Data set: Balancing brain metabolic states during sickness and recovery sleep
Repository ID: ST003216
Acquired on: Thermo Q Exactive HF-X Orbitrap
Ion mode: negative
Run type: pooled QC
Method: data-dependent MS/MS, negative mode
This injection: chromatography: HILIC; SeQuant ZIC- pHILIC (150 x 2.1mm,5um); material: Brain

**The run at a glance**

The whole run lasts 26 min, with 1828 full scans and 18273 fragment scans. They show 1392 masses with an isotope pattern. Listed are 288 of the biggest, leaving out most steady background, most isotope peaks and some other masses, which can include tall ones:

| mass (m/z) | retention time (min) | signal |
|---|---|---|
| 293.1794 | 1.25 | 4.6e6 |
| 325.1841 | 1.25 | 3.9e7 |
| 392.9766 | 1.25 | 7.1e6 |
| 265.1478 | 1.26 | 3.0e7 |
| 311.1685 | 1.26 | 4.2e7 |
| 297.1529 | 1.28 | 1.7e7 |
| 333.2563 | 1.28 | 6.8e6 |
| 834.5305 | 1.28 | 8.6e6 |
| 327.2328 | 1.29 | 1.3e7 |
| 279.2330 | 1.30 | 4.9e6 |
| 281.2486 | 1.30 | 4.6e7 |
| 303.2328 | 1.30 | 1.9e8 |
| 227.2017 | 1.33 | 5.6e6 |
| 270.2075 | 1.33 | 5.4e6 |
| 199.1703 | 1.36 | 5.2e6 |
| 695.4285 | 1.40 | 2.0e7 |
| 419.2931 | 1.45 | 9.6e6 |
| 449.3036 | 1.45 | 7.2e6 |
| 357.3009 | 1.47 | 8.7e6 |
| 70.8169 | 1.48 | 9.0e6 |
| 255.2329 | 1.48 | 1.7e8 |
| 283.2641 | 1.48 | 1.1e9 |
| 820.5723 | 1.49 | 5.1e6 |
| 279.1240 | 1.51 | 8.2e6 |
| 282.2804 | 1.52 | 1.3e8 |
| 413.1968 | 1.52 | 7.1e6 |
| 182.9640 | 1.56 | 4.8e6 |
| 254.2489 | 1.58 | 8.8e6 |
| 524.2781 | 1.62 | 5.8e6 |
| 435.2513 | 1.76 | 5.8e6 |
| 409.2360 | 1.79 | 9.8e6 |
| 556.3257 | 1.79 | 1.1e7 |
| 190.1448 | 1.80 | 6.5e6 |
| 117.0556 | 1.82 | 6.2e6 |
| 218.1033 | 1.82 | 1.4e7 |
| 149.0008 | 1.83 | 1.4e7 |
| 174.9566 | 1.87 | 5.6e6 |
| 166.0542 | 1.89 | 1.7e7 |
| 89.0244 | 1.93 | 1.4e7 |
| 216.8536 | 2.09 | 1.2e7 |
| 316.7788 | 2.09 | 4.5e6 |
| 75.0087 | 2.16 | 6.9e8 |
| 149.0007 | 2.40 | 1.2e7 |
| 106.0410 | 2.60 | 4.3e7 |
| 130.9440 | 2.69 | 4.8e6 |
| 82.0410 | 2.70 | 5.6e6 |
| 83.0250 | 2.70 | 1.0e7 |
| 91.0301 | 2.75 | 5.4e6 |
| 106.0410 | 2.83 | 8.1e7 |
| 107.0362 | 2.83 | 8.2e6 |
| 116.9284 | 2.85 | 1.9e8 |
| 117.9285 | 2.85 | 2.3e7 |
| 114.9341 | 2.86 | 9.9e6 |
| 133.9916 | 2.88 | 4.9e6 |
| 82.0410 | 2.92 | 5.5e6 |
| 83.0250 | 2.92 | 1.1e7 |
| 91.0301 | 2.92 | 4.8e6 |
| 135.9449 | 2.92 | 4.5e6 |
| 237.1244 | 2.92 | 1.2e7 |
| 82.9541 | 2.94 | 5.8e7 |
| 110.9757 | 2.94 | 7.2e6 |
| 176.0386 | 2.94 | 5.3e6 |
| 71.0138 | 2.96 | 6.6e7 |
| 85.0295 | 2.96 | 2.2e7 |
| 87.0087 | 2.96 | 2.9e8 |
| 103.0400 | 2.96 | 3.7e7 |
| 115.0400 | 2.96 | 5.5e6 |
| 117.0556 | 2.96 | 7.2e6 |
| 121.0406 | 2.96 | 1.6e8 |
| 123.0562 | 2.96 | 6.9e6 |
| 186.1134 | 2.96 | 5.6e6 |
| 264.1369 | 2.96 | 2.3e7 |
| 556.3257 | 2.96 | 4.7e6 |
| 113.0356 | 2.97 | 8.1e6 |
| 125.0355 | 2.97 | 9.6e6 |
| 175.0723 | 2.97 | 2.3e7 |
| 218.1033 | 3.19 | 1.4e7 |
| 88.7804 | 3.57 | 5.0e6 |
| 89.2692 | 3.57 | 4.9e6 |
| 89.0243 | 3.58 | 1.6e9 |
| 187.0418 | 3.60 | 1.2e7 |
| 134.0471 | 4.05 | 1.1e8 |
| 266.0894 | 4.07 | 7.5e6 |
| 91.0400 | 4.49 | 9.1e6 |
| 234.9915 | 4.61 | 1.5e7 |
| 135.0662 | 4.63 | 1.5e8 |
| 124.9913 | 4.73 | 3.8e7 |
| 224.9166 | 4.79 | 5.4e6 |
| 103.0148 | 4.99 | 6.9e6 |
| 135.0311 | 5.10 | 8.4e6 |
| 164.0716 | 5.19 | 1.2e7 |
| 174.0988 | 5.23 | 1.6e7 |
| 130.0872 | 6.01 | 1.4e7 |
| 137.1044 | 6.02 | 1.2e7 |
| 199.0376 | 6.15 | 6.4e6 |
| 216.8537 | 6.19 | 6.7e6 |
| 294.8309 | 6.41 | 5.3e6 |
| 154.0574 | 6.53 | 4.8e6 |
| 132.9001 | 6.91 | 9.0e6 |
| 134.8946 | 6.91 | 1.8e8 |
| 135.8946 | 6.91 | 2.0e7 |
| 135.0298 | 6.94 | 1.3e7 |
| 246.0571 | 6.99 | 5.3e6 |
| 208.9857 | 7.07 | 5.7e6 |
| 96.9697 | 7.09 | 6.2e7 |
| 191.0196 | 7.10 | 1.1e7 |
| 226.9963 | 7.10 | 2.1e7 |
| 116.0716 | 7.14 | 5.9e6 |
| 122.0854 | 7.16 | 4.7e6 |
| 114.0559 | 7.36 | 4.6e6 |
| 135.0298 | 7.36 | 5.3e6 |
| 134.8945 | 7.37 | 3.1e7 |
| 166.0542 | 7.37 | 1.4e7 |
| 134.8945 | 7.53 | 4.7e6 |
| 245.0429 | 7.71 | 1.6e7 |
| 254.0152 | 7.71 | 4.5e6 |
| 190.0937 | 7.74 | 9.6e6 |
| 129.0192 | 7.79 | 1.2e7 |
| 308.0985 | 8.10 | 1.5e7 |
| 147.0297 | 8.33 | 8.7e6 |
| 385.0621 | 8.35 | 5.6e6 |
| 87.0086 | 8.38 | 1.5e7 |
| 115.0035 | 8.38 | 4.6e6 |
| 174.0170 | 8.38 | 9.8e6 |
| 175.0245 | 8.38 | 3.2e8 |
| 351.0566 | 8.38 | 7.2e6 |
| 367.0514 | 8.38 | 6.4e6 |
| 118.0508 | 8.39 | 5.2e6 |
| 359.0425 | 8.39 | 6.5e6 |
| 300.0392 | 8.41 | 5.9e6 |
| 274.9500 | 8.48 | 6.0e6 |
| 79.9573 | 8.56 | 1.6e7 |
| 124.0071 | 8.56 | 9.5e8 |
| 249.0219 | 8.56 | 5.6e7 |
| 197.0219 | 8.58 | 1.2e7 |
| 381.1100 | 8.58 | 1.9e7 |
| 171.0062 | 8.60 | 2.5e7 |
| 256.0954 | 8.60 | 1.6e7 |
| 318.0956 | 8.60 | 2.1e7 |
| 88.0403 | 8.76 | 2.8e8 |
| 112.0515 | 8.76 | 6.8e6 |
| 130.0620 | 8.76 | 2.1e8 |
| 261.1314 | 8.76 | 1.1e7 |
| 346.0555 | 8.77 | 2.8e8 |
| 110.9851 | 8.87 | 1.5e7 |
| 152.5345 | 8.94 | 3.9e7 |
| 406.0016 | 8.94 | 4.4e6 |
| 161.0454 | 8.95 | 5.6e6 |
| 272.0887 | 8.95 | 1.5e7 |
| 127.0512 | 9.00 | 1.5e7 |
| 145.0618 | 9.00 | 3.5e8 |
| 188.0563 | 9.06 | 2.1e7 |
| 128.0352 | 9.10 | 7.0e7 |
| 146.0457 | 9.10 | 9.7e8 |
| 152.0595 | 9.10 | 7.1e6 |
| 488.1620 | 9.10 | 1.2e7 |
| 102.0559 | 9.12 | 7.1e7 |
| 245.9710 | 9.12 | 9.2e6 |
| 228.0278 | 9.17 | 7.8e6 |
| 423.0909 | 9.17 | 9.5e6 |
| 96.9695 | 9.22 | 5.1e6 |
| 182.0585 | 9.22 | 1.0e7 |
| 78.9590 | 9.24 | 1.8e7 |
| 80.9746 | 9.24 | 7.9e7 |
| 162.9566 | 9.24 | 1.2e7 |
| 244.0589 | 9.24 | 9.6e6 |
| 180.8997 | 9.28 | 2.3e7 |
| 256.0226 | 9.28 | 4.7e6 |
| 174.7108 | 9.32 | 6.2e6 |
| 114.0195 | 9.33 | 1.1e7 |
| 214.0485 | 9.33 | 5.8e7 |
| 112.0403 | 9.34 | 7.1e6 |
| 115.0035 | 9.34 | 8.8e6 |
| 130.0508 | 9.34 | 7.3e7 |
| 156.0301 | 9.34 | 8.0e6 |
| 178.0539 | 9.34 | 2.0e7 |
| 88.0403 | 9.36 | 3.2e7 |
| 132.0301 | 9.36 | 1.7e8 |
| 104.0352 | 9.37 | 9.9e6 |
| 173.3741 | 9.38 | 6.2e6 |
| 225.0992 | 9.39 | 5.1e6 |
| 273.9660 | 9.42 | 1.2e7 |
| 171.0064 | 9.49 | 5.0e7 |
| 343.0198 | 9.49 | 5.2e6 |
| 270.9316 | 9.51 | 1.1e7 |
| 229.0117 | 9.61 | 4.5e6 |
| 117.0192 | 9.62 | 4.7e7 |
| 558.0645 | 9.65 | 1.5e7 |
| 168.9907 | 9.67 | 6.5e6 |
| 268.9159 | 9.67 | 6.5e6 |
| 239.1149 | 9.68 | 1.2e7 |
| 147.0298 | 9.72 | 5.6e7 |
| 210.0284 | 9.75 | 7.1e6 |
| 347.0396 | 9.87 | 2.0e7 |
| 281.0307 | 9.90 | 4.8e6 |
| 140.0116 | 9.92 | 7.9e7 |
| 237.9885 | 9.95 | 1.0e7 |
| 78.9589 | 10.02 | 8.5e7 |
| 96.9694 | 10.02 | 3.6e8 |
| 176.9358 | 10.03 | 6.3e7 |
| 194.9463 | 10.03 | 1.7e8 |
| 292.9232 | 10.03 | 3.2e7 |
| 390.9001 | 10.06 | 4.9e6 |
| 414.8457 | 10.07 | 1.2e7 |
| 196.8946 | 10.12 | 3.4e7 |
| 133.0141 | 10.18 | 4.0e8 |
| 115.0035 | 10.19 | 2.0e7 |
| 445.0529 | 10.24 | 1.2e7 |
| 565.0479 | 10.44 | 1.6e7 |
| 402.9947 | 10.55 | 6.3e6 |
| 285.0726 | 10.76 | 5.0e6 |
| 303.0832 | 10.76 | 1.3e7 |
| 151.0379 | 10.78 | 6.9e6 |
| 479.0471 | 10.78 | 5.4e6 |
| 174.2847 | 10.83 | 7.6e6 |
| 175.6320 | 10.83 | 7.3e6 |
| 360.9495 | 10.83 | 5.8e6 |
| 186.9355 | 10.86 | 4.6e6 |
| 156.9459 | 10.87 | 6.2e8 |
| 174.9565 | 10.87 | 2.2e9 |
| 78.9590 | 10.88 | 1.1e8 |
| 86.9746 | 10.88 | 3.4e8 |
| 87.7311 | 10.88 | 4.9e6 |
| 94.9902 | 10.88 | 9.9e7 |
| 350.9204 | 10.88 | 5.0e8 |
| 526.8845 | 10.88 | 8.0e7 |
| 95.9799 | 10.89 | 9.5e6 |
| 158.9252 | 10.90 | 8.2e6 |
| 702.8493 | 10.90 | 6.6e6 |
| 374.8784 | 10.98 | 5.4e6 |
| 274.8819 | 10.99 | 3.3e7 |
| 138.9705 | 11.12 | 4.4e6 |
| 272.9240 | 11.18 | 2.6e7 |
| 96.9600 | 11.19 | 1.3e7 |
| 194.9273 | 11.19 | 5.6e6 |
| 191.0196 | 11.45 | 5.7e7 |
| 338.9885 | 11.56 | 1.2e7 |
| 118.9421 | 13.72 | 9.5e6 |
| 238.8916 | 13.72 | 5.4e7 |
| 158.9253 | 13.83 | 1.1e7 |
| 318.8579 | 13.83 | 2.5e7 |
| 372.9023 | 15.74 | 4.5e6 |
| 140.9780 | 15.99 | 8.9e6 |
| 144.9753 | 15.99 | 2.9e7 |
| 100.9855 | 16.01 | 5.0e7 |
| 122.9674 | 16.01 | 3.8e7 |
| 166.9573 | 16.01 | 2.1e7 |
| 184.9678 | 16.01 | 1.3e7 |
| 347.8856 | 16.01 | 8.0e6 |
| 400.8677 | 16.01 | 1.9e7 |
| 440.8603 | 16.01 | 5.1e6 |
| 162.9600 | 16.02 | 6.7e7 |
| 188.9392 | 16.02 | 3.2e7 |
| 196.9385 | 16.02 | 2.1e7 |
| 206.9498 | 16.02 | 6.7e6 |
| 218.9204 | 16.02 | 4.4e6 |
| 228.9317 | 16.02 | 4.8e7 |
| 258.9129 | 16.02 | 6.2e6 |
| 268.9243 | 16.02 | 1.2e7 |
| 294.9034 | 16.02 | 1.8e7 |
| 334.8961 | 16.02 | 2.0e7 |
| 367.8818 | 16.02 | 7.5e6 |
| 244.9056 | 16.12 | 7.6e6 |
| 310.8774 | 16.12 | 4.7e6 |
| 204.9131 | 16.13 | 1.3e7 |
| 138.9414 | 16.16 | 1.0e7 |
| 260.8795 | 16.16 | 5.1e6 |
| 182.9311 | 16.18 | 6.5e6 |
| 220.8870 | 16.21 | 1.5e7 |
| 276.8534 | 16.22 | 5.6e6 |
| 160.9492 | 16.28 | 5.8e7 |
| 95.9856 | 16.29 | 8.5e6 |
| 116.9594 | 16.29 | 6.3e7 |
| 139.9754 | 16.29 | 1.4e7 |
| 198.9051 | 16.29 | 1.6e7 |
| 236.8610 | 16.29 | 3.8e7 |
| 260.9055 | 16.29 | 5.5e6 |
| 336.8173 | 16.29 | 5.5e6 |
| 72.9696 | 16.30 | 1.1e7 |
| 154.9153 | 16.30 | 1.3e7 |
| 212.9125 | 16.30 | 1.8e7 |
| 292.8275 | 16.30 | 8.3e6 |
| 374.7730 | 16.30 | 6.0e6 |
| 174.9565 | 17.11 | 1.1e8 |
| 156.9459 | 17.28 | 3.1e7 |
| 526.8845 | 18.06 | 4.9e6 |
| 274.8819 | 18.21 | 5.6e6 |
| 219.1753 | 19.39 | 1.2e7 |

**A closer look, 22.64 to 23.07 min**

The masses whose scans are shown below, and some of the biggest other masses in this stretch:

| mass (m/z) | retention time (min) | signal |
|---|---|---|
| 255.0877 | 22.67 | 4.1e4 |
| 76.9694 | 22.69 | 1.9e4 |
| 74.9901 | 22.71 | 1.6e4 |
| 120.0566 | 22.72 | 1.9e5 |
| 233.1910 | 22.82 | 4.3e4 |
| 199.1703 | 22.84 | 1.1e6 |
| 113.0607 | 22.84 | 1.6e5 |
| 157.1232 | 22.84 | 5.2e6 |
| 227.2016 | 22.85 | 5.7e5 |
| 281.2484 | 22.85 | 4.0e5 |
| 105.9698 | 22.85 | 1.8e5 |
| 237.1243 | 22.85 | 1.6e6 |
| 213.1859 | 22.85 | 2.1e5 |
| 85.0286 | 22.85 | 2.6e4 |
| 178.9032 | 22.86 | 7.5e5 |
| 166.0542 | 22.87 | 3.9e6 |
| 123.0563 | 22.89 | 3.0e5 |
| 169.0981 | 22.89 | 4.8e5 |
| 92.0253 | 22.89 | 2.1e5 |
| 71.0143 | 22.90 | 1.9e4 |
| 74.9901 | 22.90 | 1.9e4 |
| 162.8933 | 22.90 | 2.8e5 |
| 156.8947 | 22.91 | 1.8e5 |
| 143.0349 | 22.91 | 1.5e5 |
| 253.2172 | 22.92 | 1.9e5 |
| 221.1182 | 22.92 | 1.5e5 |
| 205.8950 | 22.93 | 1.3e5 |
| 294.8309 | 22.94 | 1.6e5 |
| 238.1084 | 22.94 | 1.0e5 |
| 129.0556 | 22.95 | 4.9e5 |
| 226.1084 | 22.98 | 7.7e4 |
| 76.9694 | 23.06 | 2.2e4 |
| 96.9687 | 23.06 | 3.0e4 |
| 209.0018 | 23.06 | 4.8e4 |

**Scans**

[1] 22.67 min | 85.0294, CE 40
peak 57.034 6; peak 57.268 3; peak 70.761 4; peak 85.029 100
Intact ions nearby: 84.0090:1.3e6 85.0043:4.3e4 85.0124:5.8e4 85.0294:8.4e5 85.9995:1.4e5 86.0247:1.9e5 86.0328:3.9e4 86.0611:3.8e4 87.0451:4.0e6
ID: Ion formula C4H5O2-; adduct and structure open. This scan alone may not settle the call.

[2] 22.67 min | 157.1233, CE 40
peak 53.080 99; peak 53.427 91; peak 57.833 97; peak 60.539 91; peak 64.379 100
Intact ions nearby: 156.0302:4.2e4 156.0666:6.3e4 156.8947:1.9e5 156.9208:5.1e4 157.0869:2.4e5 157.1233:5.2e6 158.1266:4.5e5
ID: Ion formula C9H17O2-; adduct and structure open. This scan alone may not settle the call. Some main peaks are unassigned, so the spectrum may be mixed.

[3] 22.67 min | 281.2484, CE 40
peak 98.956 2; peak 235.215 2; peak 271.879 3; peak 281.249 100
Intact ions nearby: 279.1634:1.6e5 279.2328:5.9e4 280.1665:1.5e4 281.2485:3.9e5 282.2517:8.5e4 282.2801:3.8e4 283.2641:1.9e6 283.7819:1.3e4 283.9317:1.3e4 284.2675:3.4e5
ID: Ion formula C18H33O2-; adduct and structure open.

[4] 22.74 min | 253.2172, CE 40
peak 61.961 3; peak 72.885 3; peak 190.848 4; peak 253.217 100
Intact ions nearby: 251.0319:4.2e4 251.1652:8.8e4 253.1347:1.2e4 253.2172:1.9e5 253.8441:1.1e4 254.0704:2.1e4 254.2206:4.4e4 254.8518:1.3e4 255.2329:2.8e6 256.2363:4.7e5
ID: Ion formula C16H29O2-; adduct and structure open.

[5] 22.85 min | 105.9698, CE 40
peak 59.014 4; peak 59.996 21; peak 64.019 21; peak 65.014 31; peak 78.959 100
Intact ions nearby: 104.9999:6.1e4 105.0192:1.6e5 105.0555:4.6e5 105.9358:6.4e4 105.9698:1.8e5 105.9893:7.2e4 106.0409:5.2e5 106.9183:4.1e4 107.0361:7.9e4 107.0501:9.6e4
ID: Precursor loses HCN to 78.959. The spectrum may be mixed.

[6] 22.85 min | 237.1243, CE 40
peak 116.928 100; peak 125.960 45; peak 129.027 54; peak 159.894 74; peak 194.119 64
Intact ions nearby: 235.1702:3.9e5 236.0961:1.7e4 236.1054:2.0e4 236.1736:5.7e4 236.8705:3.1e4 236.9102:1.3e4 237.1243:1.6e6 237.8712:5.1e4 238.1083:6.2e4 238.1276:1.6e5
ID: Ion formula probably C12H17N2O3-. Some main peaks are unassigned, so the spectrum may be mixed.

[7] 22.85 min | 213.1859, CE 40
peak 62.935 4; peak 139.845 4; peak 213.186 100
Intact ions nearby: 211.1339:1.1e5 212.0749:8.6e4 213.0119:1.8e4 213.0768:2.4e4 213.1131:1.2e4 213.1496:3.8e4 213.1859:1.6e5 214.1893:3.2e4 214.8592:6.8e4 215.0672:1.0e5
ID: Ion formula C13H25O2-; adduct and structure open. This scan alone may not settle the call.

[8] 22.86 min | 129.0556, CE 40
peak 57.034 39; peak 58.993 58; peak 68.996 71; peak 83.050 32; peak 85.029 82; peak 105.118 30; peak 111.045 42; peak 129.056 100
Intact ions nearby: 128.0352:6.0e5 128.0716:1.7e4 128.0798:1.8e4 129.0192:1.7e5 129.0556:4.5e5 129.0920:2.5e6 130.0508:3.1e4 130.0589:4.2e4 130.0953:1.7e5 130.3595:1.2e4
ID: Ion formula probably C6H9O3-. (p = 0.77) The spectrum may be mixed.
Assigned peaks:
  57.034: C3H5O- (loss of C3H4O2)
  83.050: C5H7O- (loss of CH2O2)
  85.029: C4H5O2- (loss of C2H4O)
  111.045: C6H7O2- (loss of H2O)
  129.056: C6H9O3- (precursor)

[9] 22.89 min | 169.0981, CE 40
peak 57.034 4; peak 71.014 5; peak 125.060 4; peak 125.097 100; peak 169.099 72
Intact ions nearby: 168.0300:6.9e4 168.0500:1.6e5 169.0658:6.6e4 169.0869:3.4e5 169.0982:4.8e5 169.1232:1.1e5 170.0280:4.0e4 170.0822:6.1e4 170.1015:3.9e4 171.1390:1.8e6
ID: Ion formula C8H13N2O2-; adduct and structure open. The spectrum may be mixed.

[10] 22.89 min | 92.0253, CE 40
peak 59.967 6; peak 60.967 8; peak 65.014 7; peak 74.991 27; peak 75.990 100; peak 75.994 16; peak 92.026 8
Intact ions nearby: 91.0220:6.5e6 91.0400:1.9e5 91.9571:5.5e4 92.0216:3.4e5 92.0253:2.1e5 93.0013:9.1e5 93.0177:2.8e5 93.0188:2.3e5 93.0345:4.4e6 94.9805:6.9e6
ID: Ion formula probably C4H2N3-. May be an in-source fragment. Some main peaks are unassigned, so the spectrum may be mixed. The spectrum may be mixed.

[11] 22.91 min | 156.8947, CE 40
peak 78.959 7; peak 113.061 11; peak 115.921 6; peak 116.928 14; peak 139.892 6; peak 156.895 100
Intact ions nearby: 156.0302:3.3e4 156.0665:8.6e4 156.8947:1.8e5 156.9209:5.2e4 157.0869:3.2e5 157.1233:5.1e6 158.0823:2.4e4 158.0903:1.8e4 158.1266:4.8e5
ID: Likely inorganic or metal-containing ion. (p = 0.80) The spectrum may be mixed.

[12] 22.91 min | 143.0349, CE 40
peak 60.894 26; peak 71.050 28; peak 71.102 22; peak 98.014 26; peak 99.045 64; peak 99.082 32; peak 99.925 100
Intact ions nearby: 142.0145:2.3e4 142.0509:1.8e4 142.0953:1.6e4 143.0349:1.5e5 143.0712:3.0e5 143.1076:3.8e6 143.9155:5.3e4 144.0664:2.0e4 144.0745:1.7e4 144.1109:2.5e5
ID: Ion formula C6H7O4-; adduct and structure open. The spectrum may be mixed.

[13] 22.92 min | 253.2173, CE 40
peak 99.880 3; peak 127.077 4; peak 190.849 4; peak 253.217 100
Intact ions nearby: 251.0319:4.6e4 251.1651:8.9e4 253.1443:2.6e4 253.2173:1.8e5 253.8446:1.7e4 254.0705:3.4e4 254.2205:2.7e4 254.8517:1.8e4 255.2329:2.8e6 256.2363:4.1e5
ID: Ion C16H29O2-, likely [M-H]- of C16H30O2; structure open.

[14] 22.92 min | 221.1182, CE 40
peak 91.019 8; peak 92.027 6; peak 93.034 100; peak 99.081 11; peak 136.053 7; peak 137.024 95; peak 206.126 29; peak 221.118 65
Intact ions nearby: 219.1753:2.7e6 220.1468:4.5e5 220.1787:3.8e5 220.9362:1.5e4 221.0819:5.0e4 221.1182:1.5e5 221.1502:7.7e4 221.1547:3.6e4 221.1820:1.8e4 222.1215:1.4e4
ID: [M-H]- of C13H18O3; a weak lead is Hexyl salicylate, CCCCCCOC(=O)c1ccccc1O or something close to it. (p = 0.51) The spectrum may be mixed.
Chance of each structure for C13H18O3 [M-H]-:
  0.41 Hexyl salicylate, CCCCCCOC(=O)c1ccccc1O
  0.59 not listed
Assigned peaks:
  93.034: C6H5O- (loss of C7H12O2)
  99.081: C6H11O- (loss of C7H6O2)
  137.024: C7H5O3- (loss of C6H12)
  221.118: C13H17O3- (precursor)

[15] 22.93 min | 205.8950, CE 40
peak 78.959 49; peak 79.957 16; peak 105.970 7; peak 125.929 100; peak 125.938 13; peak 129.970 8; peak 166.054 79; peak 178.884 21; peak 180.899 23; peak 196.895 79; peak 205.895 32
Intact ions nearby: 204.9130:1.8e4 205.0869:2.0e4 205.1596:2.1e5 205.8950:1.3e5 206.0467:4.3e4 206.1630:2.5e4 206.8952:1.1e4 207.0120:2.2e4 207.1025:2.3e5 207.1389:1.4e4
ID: Likely inorganic or metal-containing ion. (p = 0.80)

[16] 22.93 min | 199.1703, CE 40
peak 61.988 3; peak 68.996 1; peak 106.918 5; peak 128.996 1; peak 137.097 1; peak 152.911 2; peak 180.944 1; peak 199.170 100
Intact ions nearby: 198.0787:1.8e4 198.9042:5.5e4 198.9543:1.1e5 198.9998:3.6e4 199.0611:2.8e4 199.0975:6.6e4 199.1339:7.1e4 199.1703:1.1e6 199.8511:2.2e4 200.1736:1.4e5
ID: Ion formula C12H23O2-; adduct and structure open.

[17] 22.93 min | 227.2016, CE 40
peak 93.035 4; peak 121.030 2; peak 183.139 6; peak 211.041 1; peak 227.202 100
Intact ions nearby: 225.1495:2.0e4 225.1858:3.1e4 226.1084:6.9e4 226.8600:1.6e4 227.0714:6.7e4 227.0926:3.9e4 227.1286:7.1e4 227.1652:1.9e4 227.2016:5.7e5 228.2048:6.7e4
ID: Ion C14H27O2-, likely [M-H]- of C14H28O2; structure open.

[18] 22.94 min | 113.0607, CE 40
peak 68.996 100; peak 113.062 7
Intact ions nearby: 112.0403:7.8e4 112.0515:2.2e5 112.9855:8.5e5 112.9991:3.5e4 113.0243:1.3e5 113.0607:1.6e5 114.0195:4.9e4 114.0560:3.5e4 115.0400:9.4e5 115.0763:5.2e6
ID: Ion C6H9O2-, likely [M-H]- of C6H10O2; structure open. Some main peaks are unassigned, so the spectrum may be mixed. The spectrum may be mixed.

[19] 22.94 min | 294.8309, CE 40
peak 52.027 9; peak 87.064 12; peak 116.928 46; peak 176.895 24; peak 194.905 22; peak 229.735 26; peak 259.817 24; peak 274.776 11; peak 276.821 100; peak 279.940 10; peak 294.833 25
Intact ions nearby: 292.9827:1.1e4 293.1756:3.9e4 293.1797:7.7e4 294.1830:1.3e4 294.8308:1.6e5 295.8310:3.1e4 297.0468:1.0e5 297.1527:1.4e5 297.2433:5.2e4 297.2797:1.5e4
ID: Likely inorganic or metal-containing ion. (p = 0.80)

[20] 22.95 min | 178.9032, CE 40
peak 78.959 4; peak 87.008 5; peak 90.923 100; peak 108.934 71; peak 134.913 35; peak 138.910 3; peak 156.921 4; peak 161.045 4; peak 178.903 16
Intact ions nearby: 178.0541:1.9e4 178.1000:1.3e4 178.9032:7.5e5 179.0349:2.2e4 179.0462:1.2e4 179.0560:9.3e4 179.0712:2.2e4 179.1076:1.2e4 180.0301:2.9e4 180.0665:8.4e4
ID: Likely inorganic or metal-containing ion. (p = 0.80)

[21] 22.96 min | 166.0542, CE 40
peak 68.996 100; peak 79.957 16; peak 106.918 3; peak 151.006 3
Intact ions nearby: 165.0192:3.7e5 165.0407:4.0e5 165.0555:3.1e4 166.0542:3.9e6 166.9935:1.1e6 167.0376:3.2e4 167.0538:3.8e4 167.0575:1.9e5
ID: Ion formula probably C5H12NO3S-. This scan alone may not settle the call. Some main peaks are unassigned, so the spectrum may be mixed.

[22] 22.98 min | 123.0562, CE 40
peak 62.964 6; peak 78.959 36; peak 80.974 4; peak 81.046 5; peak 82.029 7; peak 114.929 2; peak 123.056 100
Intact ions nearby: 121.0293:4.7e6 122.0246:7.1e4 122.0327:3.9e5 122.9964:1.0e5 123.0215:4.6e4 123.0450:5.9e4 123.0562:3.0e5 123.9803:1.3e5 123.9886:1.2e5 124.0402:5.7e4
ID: Ion C6H7N2O-, likely [M-H]- of C6H8N2O; structure open. The spectrum may be mixed.

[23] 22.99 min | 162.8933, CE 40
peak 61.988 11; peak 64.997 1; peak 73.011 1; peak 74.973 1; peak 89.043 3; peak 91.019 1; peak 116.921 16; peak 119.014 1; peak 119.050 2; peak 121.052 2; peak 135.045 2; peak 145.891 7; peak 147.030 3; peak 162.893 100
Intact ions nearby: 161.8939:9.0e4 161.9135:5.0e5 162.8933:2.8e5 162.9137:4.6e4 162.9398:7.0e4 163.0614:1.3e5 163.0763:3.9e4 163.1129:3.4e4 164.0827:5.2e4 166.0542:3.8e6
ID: No annotation. The spectrum may be mixed.

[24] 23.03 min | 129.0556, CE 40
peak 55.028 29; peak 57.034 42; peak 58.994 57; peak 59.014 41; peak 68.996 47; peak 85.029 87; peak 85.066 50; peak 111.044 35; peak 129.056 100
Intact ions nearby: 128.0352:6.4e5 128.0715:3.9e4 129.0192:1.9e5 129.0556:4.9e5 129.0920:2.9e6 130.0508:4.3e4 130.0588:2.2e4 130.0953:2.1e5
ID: Ion formula probably C6H9O3-. (p = 0.77) The spectrum may be mixed.
Assigned peaks:
  57.034: C3H5O- (loss of C3H4O2)
  59.014: C2H3O2- (loss of C4H6O)
  85.029: C4H5O2- (loss of C2H4O)
  85.066: C5H9O- (loss of CO2)
  129.056: C6H9O3- (precursor)

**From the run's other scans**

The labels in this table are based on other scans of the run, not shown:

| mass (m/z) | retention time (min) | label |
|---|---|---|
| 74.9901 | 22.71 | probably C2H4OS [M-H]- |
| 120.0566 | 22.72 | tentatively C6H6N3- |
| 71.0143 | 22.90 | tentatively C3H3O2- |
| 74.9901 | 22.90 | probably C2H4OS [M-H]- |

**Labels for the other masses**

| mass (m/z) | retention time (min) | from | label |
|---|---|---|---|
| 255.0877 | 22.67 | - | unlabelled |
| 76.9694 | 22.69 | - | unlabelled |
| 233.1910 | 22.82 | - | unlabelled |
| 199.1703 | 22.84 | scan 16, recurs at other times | probably C12H23O2- (perhaps background, or a peak's tail) |
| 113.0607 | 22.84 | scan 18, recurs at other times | probably C6H10O2 [M-H]- (the spectrum may be mixed) (perhaps background, or a peak's tail) |
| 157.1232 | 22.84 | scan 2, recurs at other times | probably C9H17O2- (the spectrum may be mixed) (perhaps background, or a peak's tail) |
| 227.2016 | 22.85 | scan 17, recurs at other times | probably C14H28O2 [M-H]- (perhaps background, or a peak's tail) |
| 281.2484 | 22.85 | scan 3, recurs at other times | probably C18H33O2- (perhaps background, or a peak's tail) |
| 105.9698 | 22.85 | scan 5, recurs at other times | unlabelled (perhaps background, or a peak's tail) |
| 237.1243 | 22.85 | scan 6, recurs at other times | tentatively C12H17N2O3- (the spectrum may be mixed) (perhaps background, or a peak's tail) |
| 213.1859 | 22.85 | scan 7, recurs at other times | probably C13H25O2- (perhaps background, or a peak's tail) |
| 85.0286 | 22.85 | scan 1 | probably C4H5O2- |
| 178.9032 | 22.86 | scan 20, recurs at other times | probably an inorganic or metal-containing ion (perhaps background, or a peak's tail) |
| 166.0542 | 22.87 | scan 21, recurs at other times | tentatively C5H12NO3S- (the spectrum may be mixed) (perhaps background, or a peak's tail) |
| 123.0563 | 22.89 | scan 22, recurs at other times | probably C6H8N2O [M-H]- (the spectrum may be mixed) (perhaps background, or a peak's tail) |
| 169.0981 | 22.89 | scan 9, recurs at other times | probably C8H13N2O2- (the spectrum may be mixed) (perhaps background, or a peak's tail) |
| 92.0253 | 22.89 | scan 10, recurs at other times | tentatively C4H2N3- (the spectrum may be mixed) (perhaps background, or a peak's tail) |
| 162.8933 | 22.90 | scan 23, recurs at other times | unlabelled (perhaps background, or a peak's tail) |
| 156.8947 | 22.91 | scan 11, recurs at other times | probably an inorganic or metal-containing ion (perhaps background, or a peak's tail) |
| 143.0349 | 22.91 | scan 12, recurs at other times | probably C6H7O4- (the spectrum may be mixed) (perhaps background, or a peak's tail) |
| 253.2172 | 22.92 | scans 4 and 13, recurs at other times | probably C16H30O2 [M-H]- (perhaps background, or a peak's tail) |
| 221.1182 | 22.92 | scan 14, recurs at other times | tentatively Hexyl salicylate or an isomer, C13H18O3 [M-H]- (the spectrum may be mixed) (perhaps background, or a peak's tail) |
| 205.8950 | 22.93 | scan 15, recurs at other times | probably an inorganic or metal-containing ion (perhaps background, or a peak's tail) |
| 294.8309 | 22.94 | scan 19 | probably an inorganic or metal-containing ion |
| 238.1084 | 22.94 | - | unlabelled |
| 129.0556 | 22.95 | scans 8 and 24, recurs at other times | tentatively C6H9O3- (the spectrum may be mixed) (perhaps background, or a peak's tail) |
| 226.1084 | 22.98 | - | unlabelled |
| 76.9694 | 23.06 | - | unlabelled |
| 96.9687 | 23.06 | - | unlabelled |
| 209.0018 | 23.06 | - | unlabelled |